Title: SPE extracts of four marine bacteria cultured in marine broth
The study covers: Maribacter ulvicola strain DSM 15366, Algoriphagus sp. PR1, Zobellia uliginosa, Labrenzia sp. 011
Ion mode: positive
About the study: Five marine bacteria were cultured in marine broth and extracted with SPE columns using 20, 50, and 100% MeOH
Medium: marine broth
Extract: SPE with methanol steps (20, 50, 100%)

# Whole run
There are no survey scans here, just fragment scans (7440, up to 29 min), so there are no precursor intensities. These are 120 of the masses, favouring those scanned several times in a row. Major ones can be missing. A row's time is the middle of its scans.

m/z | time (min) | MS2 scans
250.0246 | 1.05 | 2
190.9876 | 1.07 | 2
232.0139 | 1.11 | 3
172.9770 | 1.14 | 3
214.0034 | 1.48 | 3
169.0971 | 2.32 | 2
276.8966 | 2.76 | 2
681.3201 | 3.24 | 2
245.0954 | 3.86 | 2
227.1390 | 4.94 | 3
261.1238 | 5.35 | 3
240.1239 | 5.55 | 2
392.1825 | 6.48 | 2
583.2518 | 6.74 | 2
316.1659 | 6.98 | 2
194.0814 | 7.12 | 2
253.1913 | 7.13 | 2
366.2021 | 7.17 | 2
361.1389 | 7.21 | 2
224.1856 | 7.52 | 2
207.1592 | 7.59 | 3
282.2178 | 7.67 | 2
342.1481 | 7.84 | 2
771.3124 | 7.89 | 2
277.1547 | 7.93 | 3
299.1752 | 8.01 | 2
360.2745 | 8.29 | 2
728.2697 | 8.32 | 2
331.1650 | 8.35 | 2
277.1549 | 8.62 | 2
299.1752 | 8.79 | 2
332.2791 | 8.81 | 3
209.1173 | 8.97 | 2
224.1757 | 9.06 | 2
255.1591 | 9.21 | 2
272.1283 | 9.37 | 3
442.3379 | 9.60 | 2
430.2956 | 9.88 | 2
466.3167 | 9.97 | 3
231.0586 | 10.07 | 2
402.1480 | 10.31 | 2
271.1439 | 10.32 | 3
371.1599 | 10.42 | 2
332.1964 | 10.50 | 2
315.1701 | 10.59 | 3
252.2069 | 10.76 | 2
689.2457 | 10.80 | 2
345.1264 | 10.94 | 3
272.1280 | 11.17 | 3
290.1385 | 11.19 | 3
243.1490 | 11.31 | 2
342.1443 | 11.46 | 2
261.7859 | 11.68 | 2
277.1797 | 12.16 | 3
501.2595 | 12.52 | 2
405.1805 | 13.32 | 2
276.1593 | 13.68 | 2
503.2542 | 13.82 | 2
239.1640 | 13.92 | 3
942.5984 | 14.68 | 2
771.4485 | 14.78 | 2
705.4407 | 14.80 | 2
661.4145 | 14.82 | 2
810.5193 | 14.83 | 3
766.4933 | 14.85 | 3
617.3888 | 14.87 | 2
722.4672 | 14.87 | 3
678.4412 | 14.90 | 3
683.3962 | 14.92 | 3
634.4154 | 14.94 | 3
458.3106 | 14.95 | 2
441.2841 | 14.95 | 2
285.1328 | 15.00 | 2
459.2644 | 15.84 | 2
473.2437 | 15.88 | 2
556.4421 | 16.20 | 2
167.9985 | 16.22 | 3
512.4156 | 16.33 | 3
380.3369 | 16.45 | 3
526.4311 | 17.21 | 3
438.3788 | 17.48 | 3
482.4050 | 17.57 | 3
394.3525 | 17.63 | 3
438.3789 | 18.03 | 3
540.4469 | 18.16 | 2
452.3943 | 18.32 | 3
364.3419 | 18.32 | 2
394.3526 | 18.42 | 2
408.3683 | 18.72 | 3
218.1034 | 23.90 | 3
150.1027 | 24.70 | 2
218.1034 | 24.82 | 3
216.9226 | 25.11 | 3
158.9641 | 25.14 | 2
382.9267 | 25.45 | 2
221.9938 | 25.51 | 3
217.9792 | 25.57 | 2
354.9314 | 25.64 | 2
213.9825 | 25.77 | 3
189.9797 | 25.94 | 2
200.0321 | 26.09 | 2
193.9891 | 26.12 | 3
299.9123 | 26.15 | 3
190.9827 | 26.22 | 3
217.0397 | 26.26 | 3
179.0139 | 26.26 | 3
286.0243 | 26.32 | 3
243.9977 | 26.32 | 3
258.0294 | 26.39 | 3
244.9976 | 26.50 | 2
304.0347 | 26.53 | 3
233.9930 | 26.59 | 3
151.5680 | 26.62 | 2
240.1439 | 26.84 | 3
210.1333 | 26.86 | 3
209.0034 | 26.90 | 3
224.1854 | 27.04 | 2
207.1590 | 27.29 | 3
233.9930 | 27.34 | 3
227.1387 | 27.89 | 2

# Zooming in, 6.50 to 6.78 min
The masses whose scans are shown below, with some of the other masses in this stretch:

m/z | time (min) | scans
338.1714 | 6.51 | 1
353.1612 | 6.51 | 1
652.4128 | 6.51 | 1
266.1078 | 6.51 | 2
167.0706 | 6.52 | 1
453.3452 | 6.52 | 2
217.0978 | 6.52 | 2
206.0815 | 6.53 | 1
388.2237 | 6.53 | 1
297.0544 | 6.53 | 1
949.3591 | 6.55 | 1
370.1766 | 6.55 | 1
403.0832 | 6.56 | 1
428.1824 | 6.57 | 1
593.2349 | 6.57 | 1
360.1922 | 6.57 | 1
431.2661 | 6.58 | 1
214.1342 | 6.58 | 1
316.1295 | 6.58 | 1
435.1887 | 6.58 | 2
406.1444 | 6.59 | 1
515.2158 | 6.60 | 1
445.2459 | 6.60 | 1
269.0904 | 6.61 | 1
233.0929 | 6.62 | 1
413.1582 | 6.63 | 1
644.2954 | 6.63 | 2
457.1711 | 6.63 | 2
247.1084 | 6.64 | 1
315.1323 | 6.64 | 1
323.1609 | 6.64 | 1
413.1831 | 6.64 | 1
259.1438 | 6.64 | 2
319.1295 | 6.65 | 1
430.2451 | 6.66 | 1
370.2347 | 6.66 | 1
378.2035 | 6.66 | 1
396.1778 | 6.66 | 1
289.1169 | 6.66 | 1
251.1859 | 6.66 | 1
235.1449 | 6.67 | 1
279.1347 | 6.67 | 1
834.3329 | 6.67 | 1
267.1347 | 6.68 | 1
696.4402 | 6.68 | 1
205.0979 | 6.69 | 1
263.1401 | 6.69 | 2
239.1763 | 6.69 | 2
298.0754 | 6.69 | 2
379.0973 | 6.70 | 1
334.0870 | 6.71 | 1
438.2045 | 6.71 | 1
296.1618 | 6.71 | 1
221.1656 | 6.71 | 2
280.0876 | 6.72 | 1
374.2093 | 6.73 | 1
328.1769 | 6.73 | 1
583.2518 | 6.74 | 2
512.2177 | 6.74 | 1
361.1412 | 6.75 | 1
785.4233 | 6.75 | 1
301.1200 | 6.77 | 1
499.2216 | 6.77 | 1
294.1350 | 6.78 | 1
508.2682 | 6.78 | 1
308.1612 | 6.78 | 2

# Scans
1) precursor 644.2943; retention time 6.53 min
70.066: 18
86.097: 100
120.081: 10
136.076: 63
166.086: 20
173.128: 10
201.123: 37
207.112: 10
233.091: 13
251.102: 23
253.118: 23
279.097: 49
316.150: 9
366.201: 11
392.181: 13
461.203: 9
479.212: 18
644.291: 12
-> Likely formula C31H41N5O10 ([M+H]+, ion C31H42N5O10+). Likely class: Carboxylic acids and derivatives.
Fragment ions:
  70.066 C4H8N+
  86.097 C5H12N+
  120.081 C8H10N+
  136.076 C8H10NO+
  166.086 C9H12NO2+
  173.128 C8H17N2O2+
  201.123 C9H17N2O3+
  207.112 C11H15N2O2+
  233.091 C12H13N2O3+
  251.102 C12H15N2O4+
  253.118 C12H17N2O4+
  279.097 C13H15N2O5+
  316.150 C13H22N3O6+
  366.201 C18H28N3O5+
  392.181 C19H26N3O6+
  461.203 C22H29N4O7+ loss of C9H13NO3
  479.212 C22H31N4O8+ loss of C9H11NO2
  644.291 C31H42N5O10+ precursor
Candidates for C31H41N5O10 [M+H]+, with the chance of each:
  CC(C)CC(NC(=O)C(CC(=O)O)NC(=O)C(N)Cc1ccc(O)cc1)C(=O)NC(CO)C(=O)NC(Cc1ccccc1)C(=O)O (in silico) 18%
  not listed 82%

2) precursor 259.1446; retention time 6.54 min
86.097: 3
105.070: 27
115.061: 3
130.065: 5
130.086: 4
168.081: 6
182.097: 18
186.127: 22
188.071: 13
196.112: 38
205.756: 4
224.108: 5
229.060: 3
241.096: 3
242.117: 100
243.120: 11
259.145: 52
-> Composition C15H19N2O2+; not identified further.
Fragment ions:
  105.070 C8H9+ loss of C7H10N2O2
  130.065 C9H8N+ loss of C6H11NO2
  168.081 C12H10N+ loss of C3H9NO2
  182.097 C13H12N+ loss of C2H7NO2
  186.127 C13H16N+ loss of C2H3NO2
  188.071 C11H10NO2+ loss of C4H9N
  196.112 C14H14N+ loss of CH5NO2
  224.108 C15H14NO+ loss of H2O + NH3
  242.117 C15H16NO2+ loss of NH3
  259.145 C15H19N2O2+ precursor

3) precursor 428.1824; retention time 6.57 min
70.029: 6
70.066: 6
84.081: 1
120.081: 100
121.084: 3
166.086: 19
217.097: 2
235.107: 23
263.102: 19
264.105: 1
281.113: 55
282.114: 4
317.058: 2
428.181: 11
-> [M+H]+ of C22H25N3O6; a weak lead is Phe-Asp-Phe, NC(Cc1ccccc1)C(=O)NC(CC(=O)O)C(=O)NC(Cc1ccccc1)C(=O)O or something close to it.
Fragment ions:
  70.029 C3H4NO+
  70.066 C4H8N+
  120.081 C8H10N+
  166.086 C9H12NO2+
  235.107 C12H15N2O3+ loss of C10H11NO3
  263.102 C13H15N2O4+ loss of C9H11NO2
  281.113 C13H17N2O5+ loss of C9H9NO
  428.181 C22H26N3O6+ precursor

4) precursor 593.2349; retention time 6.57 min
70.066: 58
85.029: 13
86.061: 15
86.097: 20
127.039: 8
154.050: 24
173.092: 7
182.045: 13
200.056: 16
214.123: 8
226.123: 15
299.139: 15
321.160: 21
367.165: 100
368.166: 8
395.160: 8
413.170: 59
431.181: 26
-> Precursor loses C6H10O5 to 431.181, C6H12O6 to 413.170. Small ions: 173.092 C7H13N2O3+, 127.039 C6H7O3+, 86.097 C5H12N+, 86.061 C4H8NO+, 85.029 C4H5O2+, 70.066 C4H8N+. Possible markers: 86.097 (leucine or isoleucine immonium), 70.066 (proline immonium). Formula candidates: C28H37N2O12+ 0.16. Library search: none.

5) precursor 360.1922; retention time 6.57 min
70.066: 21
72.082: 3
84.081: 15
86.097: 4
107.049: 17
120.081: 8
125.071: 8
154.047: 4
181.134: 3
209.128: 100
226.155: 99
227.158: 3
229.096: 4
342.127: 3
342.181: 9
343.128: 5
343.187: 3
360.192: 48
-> Likely formula C19H25N3O4 ([M+H]+, ion C19H26N3O4+).
Fragment ions:
  70.066 C4H8N+
  84.081 C5H10N+
  107.049 C7H7O+
  120.081 C8H10N+
  125.071 C6H9N2O+
  209.128 C11H17N2O2+ loss of C8H9NO2
  226.155 C11H20N3O2+ loss of C8H6O2
  342.181 C19H24N3O3+ loss of H2O
  360.192 C19H26N3O4+ precursor

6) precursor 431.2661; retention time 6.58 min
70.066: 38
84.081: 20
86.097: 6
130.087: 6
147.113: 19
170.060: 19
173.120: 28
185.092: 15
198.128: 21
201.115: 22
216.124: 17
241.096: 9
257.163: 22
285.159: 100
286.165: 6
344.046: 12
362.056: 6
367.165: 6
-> Small ions: 147.113 C6H15N2O2+, 130.087 C6H12NO2+, 86.097 C5H12N+, 84.081 C5H10N+, 70.066 C4H8N+. Possible markers: 84.081 (lysine or pipecolate immonium), 70.066 (proline immonium). Formula: undetermined. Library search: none.

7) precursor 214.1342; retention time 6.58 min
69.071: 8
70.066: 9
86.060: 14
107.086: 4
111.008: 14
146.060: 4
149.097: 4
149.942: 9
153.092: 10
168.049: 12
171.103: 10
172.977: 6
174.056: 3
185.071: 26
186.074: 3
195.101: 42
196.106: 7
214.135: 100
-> Small ions: 149.097 C10H13O+, 107.086 C8H11+, 70.066 C4H8N+, 69.071 C5H9+. Possible markers: 70.066 (proline immonium). Formula: undetermined. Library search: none.

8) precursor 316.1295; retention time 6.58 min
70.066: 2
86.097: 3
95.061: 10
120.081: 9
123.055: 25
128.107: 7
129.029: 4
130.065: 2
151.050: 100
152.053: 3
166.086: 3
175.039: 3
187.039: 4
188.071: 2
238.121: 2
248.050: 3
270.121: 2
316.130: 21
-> Likely formula C16H17N3O4 ([M+H]+, ion C16H18N3O4+). Likely class: Carboxylic acids and derivatives.
Fragment ions:
  95.061 C5H7N2+
  120.081 C8H10N+ loss of C8H8N2O4
  123.055 C6H7N2O+ loss of C10H11NO3
  151.050 C7H7N2O2+ loss of C9H11NO2
  316.130 C16H18N3O4+ precursor
Candidates for C16H17N3O4 [M+H]+, with the chance of each:
  NNc1cc(O)ccc1C(=O)NC(Cc1ccccc1)C(=O)O (in silico) 8%
  Nc1ccc(=O)n(CC(=O)NC(Cc2ccccc2)C(=O)O)c1 (in silico) 6%
  Nc1cc(N)c(O)c(C(=O)NC(Cc2ccccc2)C(=O)O)c1 (in silico) 3%
  not listed 83%

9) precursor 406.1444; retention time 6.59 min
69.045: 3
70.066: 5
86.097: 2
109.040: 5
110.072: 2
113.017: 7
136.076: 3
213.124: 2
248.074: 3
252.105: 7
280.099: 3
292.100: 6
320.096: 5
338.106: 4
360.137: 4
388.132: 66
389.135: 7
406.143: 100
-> Small ions: 109.040 C5H5N2O+, 70.066 C4H8N+. Formula candidates: C19H24N3O5S+ 0.36. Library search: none.

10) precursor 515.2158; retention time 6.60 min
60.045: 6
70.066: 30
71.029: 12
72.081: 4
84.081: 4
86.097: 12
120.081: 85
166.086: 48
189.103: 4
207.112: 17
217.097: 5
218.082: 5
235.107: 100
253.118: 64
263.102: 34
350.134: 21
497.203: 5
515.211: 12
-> Likely formula C25H30N4O8 ([M+H]+, ion C25H31N4O8+).
Fragment ions:
  60.045 C2H6NO+
  70.066 C4H8N+
  72.081 C4H10N+
  84.081 C5H10N+
  86.097 C5H12N+
  120.081 C8H10N+
  166.086 C9H12NO2+
  207.112 C11H15N2O2+
  217.097 C12H13N2O2+
  218.082 C12H12NO3+
  235.107 C12H15N2O3+
  253.118 C12H17N2O4+
  263.102 C13H15N2O4+
  350.134 C16H20N3O6+ loss of C9H11NO2
  497.203 C25H29N4O7+ loss of H2O
  515.211 C25H31N4O8+ precursor
Candidates for C25H30N4O8 [M+H]+, with the chance of each:
  NC(CC(=O)O)C(=O)NC(Cc1ccccc1)C(=O)NC(CO)C(=O)NC(Cc1ccccc1)C(=O)O (in silico) 17%
  NC(Cc1ccccc1)C(=O)NC(CC(=O)O)C(=O)NC(CO)C(=O)NC(Cc1ccccc1)C(=O)O (in silico) 5%
  not listed 78%

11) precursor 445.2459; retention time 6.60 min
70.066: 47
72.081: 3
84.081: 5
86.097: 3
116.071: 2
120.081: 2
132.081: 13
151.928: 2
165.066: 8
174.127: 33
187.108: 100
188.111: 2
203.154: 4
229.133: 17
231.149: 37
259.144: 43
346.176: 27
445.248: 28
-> Small ions: 174.127 C12H16N+, 132.081 C9H10N+, 70.066 C4H8N+. Possible markers: 70.066 (proline immonium). Formula: undetermined. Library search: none.

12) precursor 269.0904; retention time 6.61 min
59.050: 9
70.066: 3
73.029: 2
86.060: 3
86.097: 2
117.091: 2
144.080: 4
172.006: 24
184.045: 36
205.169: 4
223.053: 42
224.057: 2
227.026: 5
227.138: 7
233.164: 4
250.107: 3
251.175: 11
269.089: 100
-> Composition C13H14N2NaO3+; not identified further. Another ion of the same compound would help confirm this.

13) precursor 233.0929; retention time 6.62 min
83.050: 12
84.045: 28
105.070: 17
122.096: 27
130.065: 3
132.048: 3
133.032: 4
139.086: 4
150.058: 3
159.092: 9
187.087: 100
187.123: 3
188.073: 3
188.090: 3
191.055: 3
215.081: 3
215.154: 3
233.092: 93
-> Likely formula C12H12N2O3 ([M+H]+, ion C12H13N2O3+).
Fragment ions:
  83.050 C5H7O+ loss of C7H6N2O2
  84.045 C4H6NO+ loss of C8H7NO2
  105.070 C8H9+ loss of C4H4N2O3
  159.092 C10H11N2+ loss of C2H2O3
  187.087 C11H11N2O+ loss of CH2O2
  233.092 C12H13N2O3+ precursor

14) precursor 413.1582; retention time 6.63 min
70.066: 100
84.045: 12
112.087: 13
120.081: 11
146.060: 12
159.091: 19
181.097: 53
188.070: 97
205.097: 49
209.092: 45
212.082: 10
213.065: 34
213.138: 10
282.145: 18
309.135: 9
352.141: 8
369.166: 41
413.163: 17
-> Small ions: 159.091 C10H11N2+, 120.081 C8H10N+, 84.045 C4H6NO+, 70.066 C4H8N+. Possible markers: 159.091 (tryptophan immonium), 70.066 (proline immonium). Formula: undetermined. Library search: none.

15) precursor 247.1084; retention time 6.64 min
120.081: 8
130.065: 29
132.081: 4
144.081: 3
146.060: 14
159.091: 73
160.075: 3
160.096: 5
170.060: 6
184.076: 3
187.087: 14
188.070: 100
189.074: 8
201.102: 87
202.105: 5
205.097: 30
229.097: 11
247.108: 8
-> [M+H]+ of N-Acetyltryptophan (C13H14N2O3); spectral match. CC(O)=NC(Cc1c[nH]c2ccccc12)C(=O)O.
Fragment ions:
  130.065 C9H8N+ indolylmethyl (quinolinium)
  132.081 C9H10N+ loss of C4H5NO3
  144.081 C10H10N+ loss of C3H5NO3
  146.060 C9H8NO+ loss of C4H7NO2
  159.091 C10H11N2+ tryptophan immonium
  160.075 C10H10NO+ loss of C3H5NO2
  170.060 C11H8NO+ loss of C2H7NO2
  184.076 C12H10NO+ loss of CH5NO2
  187.087 C11H11N2O+ loss of C2H4O2
  188.070 C11H10NO2+ loss of C2H5NO
  201.102 C12H13N2O+ loss of CH2O2
  205.097 C11H13N2O2+ loss of C2H2O
  229.097 C13H13N2O2+ loss of H2O
  247.108 C13H15N2O3+ precursor

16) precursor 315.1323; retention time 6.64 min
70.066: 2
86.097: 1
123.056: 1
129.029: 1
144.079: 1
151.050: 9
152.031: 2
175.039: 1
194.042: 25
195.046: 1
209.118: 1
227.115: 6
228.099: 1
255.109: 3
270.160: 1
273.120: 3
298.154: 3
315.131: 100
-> Tentatively 2-acetamido-5-oxo-5-(2-phenylethylamino)pentanoic acid, CC(=O)NC(CCC(=O)NCCc1ccccc1)C(=O)O (C15H20N2O4, [M+Na]+). Likely class: Carboxylic acids and derivatives.
Fragment ions:
  70.066 C4H8N+
  129.029 C4H5N2O3+ loss of C11H15NaO
  151.050 C7H7N2O2+ loss of C8H13NaO2
  152.031 C5H7NNaO3+ loss of C10H13NO
  175.039 C10H7O3+ loss of C5H13N2NaO
  194.042 C7H9NNaO4+ loss of C8H11N
  209.118 C12H17O3+ loss of C3H3N2NaO
  227.115 C12H16N2NaO+ loss of C3H4O3
  228.099 C12H15NNaO2+ loss of C3H5NO2
  255.109 C13H16N2NaO2+ loss of C2H4O2
  273.120 C13H18N2NaO3+ loss of C2H2O
  315.131 C15H20N2NaO4+ precursor
Candidates for C15H20N2O4 [M+Na]+, with the chance of each:
  2-acetamido-5-oxo-5-(2-phenylethylamino)pentanoic acid, CC(=O)NC(CCC(=O)NCCc1ccccc1)C(=O)O 64%
  not listed 36%

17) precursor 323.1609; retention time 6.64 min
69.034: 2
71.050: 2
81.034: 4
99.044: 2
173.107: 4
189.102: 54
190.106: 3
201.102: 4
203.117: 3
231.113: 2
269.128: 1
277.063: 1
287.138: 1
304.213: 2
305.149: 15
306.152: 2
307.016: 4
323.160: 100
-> Likely formula C16H22N2O5 ([M+H]+, ion C16H23N2O5+).
Fragment ions:
  69.034 C4H5O+
  81.034 C5H5O+
  173.107 C11H13N2+ loss of C5H10O5
  189.102 C11H13N2O+ loss of C5H10O4
  201.102 C12H13N2O+ loss of C4H10O4
  203.117 C12H15N2O+ loss of C4H8O4
  305.149 C16H21N2O4+ loss of H2O
  323.160 C16H23N2O5+ precursor
Candidates for C16H22N2O5 [M+H]+, with the chance of each:
  Cc1cc2nc(C)c(=O)n(CC(O)C(O)C(O)CO)c2cc1C (in silico) 22%
  CC1CCn2c(=O)n(CC(O)C(O)C(O)CO)c3cccc1c32 4%
  not listed 74%

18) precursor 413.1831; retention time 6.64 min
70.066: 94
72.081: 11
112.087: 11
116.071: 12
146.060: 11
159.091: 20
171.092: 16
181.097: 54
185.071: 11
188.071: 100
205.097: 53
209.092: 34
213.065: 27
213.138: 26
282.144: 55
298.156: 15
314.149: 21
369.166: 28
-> Ion formula probably C21H25N4O5+.
Fragment ions:
  70.066 C4H8N+
  72.081 C4H10N+
  112.087 C5H10N3+
  116.071 C5H10NO2+
  146.060 C9H8NO+
  159.091 C10H11N2+
  171.092 C11H11N2+
  181.097 C9H13N2O2+
  185.071 C11H9N2O+
  188.071 C11H10NO2+
  205.097 C11H13N2O2+
  209.092 C10H13N2O3+
  213.065 C12H9N2O2+
  213.138 C14H17N2+
  282.144 C13H20N3O4+ loss of C8H5NO
  298.156 C17H20N3O2+ loss of C4H5NO3
  314.149 C17H20N3O3+ loss of C4H5NO2
  369.166 C20H23N3O4+•

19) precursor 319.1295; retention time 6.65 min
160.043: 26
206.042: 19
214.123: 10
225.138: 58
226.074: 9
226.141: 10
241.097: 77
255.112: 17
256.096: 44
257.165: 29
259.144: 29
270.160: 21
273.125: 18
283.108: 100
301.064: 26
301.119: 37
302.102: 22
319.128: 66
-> Composition C16H19N2O5+; not identified further.
Fragment ions:
  214.123 C14H16NO+ loss of C2H3NO4
  241.097 C14H13N2O2+ loss of C2H6O3
  255.112 C15H15N2O2+ loss of CH2O2 + H2O
  256.096 C15H14NO3+ loss of CH5NO2
  283.108 C16H15N2O3+ loss of 2 H2O
  301.119 C16H17N2O4+ loss of H2O
  302.102 C16H16NO5+ loss of NH3
  319.128 C16H19N2O5+ precursor

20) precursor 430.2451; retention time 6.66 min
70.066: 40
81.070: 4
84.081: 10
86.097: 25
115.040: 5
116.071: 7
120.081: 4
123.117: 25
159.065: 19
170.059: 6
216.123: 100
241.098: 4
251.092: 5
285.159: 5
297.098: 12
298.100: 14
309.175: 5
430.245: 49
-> Ion formula probably C21H36NO8+.
Fragment ions:
  70.066 C4H8N+
  81.070 C6H9+
  84.081 C5H10N+
  86.097 C5H12N+
  115.040 C5H7O3+
  116.071 C5H10NO2+
  120.081 C8H10N+
  123.117 C9H15+
  159.065 C7H11O4+
  170.059 C11H8NO+
  216.123 C10H18NO4+
  430.245 C21H36NO8+ precursor
Candidates for C21H35NO8 [M+H]+, with the chance of each:
  CC1(C)CC(OC(=O)CCCC(=O)O)CC(C)(C)N1CCOC(=O)CCCC(=O)O (in silico) 14%
  not listed 86%

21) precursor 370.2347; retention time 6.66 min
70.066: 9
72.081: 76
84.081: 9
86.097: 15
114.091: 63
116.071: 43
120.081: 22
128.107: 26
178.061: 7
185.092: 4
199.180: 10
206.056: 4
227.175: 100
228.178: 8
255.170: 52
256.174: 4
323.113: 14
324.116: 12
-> Likely formula C18H31N3O5 ([M+H]+, ion C18H32N3O5+).
Fragment ions:
  70.066 C4H8N+
  72.081 C4H10N+
  84.081 C5H10N+
  86.097 C5H12N+
  114.091 C6H12NO+
  116.071 C5H10NO2+
  120.081 C8H10N+
  128.107 C7H14NO+
  178.061 C8H8N3O2+
  185.092 C8H13N2O3+ loss of C10H19NO2
  199.180 C11H23N2O+ loss of C7H9NO4
  227.175 C12H23N2O2+ loss of C6H9NO3
  255.170 C13H23N2O3+ loss of C5H9NO2

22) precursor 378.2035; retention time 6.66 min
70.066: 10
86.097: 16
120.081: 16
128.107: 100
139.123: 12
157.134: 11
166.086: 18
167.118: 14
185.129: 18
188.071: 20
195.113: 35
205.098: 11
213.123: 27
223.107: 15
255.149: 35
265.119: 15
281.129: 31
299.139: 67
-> Likely formula C19H27N3O5 ([M+H]+, ion C19H28N3O5+).
Fragment ions:
  70.066 C4H8N+
  86.097 C5H12N+
  120.081 C8H10N+
  128.107 C7H14NO+
  139.123 C8H15N2+
  157.134 C8H17N2O+
  166.086 C9H12NO2+
  167.118 C9H15N2O+
  185.129 C9H17N2O2+ loss of C10H11NO3
  188.071 C11H10NO2+ loss of C8H18N2O3
  195.113 C10H15N2O2+ loss of C9H13NO3
  205.098 C11H13N2O2+ loss of C8H15NO3
  213.123 C10H17N2O3+ loss of C9H11NO2
  223.107 C11H15N2O3+ loss of C8H13NO2
  255.149 C16H19N2O+ loss of C3H9NO4
  265.119 C13H17N2O4+ loss of C6H11NO
  281.129 C17H17N2O2+
  299.139 C17H19N2O3+

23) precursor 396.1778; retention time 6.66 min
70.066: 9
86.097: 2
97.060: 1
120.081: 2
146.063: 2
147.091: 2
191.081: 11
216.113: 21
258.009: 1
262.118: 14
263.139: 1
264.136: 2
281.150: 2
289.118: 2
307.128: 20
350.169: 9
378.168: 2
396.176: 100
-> Ion formula probably C18H26N3O7+.
Fragment ions:
  70.066 C4H8N+
  86.097 C5H12N+
  120.081 C8H10N+
  147.091 C9H11N2+
  191.081 C10H11N2O2+
  216.113 C12H14N3O+ loss of C6H12O6
  262.118 C13H16N3O3+ loss of C5H10O4
  263.139 C14H19N2O3+ loss of C4H7NO4
  281.150 C14H21N2O4+ loss of C4H5NO3
  289.118 C15H17N2O4+ loss of C3H9NO3
  307.128 C15H19N2O5+ loss of C3H7NO2
  350.169 C17H24N3O5+ loss of CH2O2
  378.168 C18H24N3O6+ loss of H2O
  396.176 C18H26N3O7+ precursor
Candidates for C18H25N3O7 [M+H]+, with the chance of each:
  CC(C(=O)O)N1CCOCCN(C(C)C(=O)O)Cc2cc(C(=O)O)cc(n2)C1 14%
  not listed 86%

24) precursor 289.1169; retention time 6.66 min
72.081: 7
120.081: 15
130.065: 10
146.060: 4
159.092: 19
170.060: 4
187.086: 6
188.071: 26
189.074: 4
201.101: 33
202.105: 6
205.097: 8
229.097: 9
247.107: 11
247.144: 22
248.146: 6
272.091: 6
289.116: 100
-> Likely formula C13H18N2O4 ([M+Na]+, ion C13H18N2NaO4+). Another ion of the same compound would help confirm this.
Fragment ions:
  72.081 C4H10N+
  120.081 C8H10N+ loss of C5H8NNaO4
  130.065 C9H8N+ loss of C4H10NNaO4
  146.060 C9H8NO+ loss of C4H10NNaO3
  159.092 C10H11N2+ loss of C3H7NaO4
  170.060 C11H8NO+
  187.086 C11H11N2O+
  188.071 C11H10NO2+
  201.101 C12H13N2O+
  205.097 C11H13N2O2+ loss of C2H5NaO2
  229.097 C13H13N2O2+
  247.107 C13H15N2O3+
  289.116 C13H18N2NaO4+ precursor

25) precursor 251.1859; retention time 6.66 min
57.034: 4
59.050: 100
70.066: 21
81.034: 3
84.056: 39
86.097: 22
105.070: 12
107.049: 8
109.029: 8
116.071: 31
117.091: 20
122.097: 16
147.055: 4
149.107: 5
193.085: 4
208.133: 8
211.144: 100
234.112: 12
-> Small ions: 122.097 C8H12N+, 117.091 C6H13O2+, 86.097 C5H12N+, 70.066 C4H8N+, 59.050 C3H7O+. Possible markers: 86.097 (leucine or isoleucine immonium), 70.066 (proline immonium). Formula: undetermined. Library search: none.

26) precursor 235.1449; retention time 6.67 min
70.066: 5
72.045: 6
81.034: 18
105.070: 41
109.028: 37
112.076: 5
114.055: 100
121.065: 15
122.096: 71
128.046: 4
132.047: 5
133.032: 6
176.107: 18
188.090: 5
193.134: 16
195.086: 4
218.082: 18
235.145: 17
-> Precursor loses C2H2O to 193.134. Small ions: 122.096 C8H12N+, 121.065 C8H9O+, 114.055 C5H8NO2+, 105.070 C8H9+, 81.034 C5H5O+, 72.045 C3H6NO+, 70.066 C4H8N+. Formula candidates: C13H19N2O2+ 0.46. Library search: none.

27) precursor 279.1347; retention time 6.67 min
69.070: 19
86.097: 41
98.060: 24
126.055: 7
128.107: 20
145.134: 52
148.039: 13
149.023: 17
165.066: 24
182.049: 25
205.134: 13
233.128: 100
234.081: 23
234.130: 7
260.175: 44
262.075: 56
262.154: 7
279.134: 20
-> Precursor loses C2H2O3 to 205.134. Small ions: 128.107 C7H14NO+, 98.060 C5H8NO+, 86.097 C5H12N+, 69.070 C5H9+. Possible markers: 86.097 (leucine or isoleucine immonium). Formula: undetermined. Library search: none.

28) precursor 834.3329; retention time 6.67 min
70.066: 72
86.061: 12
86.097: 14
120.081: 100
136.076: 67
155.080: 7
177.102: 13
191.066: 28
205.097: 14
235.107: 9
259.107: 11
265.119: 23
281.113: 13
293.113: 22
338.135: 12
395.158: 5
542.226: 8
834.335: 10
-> Small ions: 120.081 C8H10N+, 86.097 C5H12N+, 86.061 C4H8NO+, 70.066 C4H8N+. Possible markers: 120.081 (phenylalanine immonium), 70.066 (proline immonium). Formula: undetermined. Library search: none.

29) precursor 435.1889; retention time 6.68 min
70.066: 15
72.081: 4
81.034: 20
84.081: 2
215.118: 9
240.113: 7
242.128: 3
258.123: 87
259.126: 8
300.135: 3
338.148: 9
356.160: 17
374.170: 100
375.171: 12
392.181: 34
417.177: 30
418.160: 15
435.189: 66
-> Precursor loses H2O to 417.177. Small ions: 81.034 C5H5O+, 70.066 C4H8N+. Formula candidates: C20H27N4O7+ 0.38. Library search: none.

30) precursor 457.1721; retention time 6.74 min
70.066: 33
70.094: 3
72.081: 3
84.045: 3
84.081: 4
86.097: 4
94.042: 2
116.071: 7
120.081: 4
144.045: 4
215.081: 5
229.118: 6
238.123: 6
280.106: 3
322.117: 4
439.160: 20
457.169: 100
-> Precursor loses H2O to 439.160. Formula candidates: C22H25N4O7+ 0.74. The first would be C22H24N4O7 as [M+H]+. Assuming C22H25N4O7+: assigned product ions: 439.160 C22H23N4O6+, 322.117 C18H16N3O3+, 280.106 C16H14N3O2+, 238.123 C16H16NO+, 229.118 C10H17N2O4+, 215.081 C12H11N2O2+, 144.045 C9H6NO+, 120.081 C8H10N+, 116.071 C5H10NO2+, 86.097 C5H12N+, 84.081 C5H10N+, 84.045 C4H6NO+, 72.081 C4H10N+, 70.066 C4H8N+. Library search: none.

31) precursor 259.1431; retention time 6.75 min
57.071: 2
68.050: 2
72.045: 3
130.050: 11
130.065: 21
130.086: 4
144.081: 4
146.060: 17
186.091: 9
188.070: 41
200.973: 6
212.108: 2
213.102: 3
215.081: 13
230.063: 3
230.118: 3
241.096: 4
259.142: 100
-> Small ions: 144.081 C10H10N+, 130.086 C6H12NO2+, 130.065 C9H8N+, 72.045 C3H6NO+, 68.050 C4H6N+, 57.071 C4H9+. Possible markers: 130.065 (indole methylene). Formula candidates: C15H19N2O2+ 0.17. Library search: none.

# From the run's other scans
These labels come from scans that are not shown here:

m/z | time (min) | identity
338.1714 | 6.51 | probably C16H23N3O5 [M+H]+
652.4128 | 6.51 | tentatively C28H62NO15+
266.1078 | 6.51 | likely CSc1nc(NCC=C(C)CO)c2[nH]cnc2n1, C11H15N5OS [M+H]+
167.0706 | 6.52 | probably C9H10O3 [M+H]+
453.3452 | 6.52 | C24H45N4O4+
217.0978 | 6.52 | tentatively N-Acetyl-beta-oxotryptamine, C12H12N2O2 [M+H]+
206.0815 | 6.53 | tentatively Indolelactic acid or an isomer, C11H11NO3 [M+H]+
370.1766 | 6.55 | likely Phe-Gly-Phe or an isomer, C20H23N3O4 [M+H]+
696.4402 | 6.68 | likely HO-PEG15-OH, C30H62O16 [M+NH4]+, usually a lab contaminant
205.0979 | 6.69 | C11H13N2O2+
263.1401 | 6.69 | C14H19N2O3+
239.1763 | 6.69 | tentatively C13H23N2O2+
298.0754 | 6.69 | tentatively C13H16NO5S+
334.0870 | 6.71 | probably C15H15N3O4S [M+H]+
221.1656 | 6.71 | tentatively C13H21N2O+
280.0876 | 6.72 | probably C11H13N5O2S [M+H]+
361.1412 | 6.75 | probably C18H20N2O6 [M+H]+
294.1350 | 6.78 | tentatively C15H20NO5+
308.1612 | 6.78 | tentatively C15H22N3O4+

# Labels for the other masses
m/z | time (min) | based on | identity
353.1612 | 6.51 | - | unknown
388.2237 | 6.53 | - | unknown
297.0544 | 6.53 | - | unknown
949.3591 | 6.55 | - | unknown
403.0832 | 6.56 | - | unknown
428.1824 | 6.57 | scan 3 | tentatively Phe-Asp-Phe or an isomer, C22H25N3O6 [M+H]+
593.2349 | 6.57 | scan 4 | unknown
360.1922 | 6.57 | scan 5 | probably C19H25N3O4 [M+H]+
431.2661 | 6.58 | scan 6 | unknown
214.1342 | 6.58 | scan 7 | unknown
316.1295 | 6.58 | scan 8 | probably C16H17N3O4 [M+H]+
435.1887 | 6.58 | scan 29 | unknown
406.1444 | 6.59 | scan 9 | unknown
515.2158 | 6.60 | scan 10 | probably C25H30N4O8 [M+H]+
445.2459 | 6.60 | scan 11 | unknown
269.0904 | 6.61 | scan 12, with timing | probably [M+Na]+ of the molecule that gives 247.1084 (putatively N-Acetyltryptophan)
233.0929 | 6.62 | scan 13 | probably C12H12N2O3 [M+H]+
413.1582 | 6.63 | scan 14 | unknown
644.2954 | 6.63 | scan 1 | probably C31H41N5O10 [M+H]+
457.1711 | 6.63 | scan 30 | unknown
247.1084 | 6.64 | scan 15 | putatively N-Acetyltryptophan, C13H14N2O3 [M+H]+
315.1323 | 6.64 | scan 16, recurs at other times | tentatively 2-acetamido-5-oxo-5-(2-phenylethylamino)pentanoic acid, C15H20N2O4 [M+Na]+ (perhaps background, or a peak's tail)
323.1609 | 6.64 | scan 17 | probably C16H22N2O5 [M+H]+
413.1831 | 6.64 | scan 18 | tentatively C21H25N4O5+
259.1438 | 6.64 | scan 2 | C15H19N2O2+
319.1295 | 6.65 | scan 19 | C16H19N2O5+
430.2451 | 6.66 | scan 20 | tentatively C21H36NO8+
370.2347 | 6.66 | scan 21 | probably C18H31N3O5 [M+H]+
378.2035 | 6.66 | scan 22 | probably C19H27N3O5 [M+H]+
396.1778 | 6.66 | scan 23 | tentatively C18H26N3O7+
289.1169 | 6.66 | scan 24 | probably C13H18N2O4 [M+Na]+
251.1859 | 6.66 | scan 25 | unknown
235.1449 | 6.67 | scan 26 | unknown
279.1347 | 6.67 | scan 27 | unknown
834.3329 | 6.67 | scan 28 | unknown
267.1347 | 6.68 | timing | probably [M+H]+ of the molecule that gives 289.1169 (C13H18N2O4)
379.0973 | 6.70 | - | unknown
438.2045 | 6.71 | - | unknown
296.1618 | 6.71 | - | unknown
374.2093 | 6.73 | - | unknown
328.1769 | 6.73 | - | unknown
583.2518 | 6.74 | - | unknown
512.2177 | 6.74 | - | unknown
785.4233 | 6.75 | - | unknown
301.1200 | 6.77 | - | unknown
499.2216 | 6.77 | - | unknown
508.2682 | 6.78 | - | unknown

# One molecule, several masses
- At 6.64 min, 2 masses probably come from one molecule, putatively N-Acetyltryptophan (C13H14N2O3): 247.1084 [M+H]+ and 269.0904 [M+Na]+.
- At 6.66 min, 2 masses probably come from one molecule, C13H18N2O4: 289.1169 [M+Na]+ and 267.1347 [M+H]+.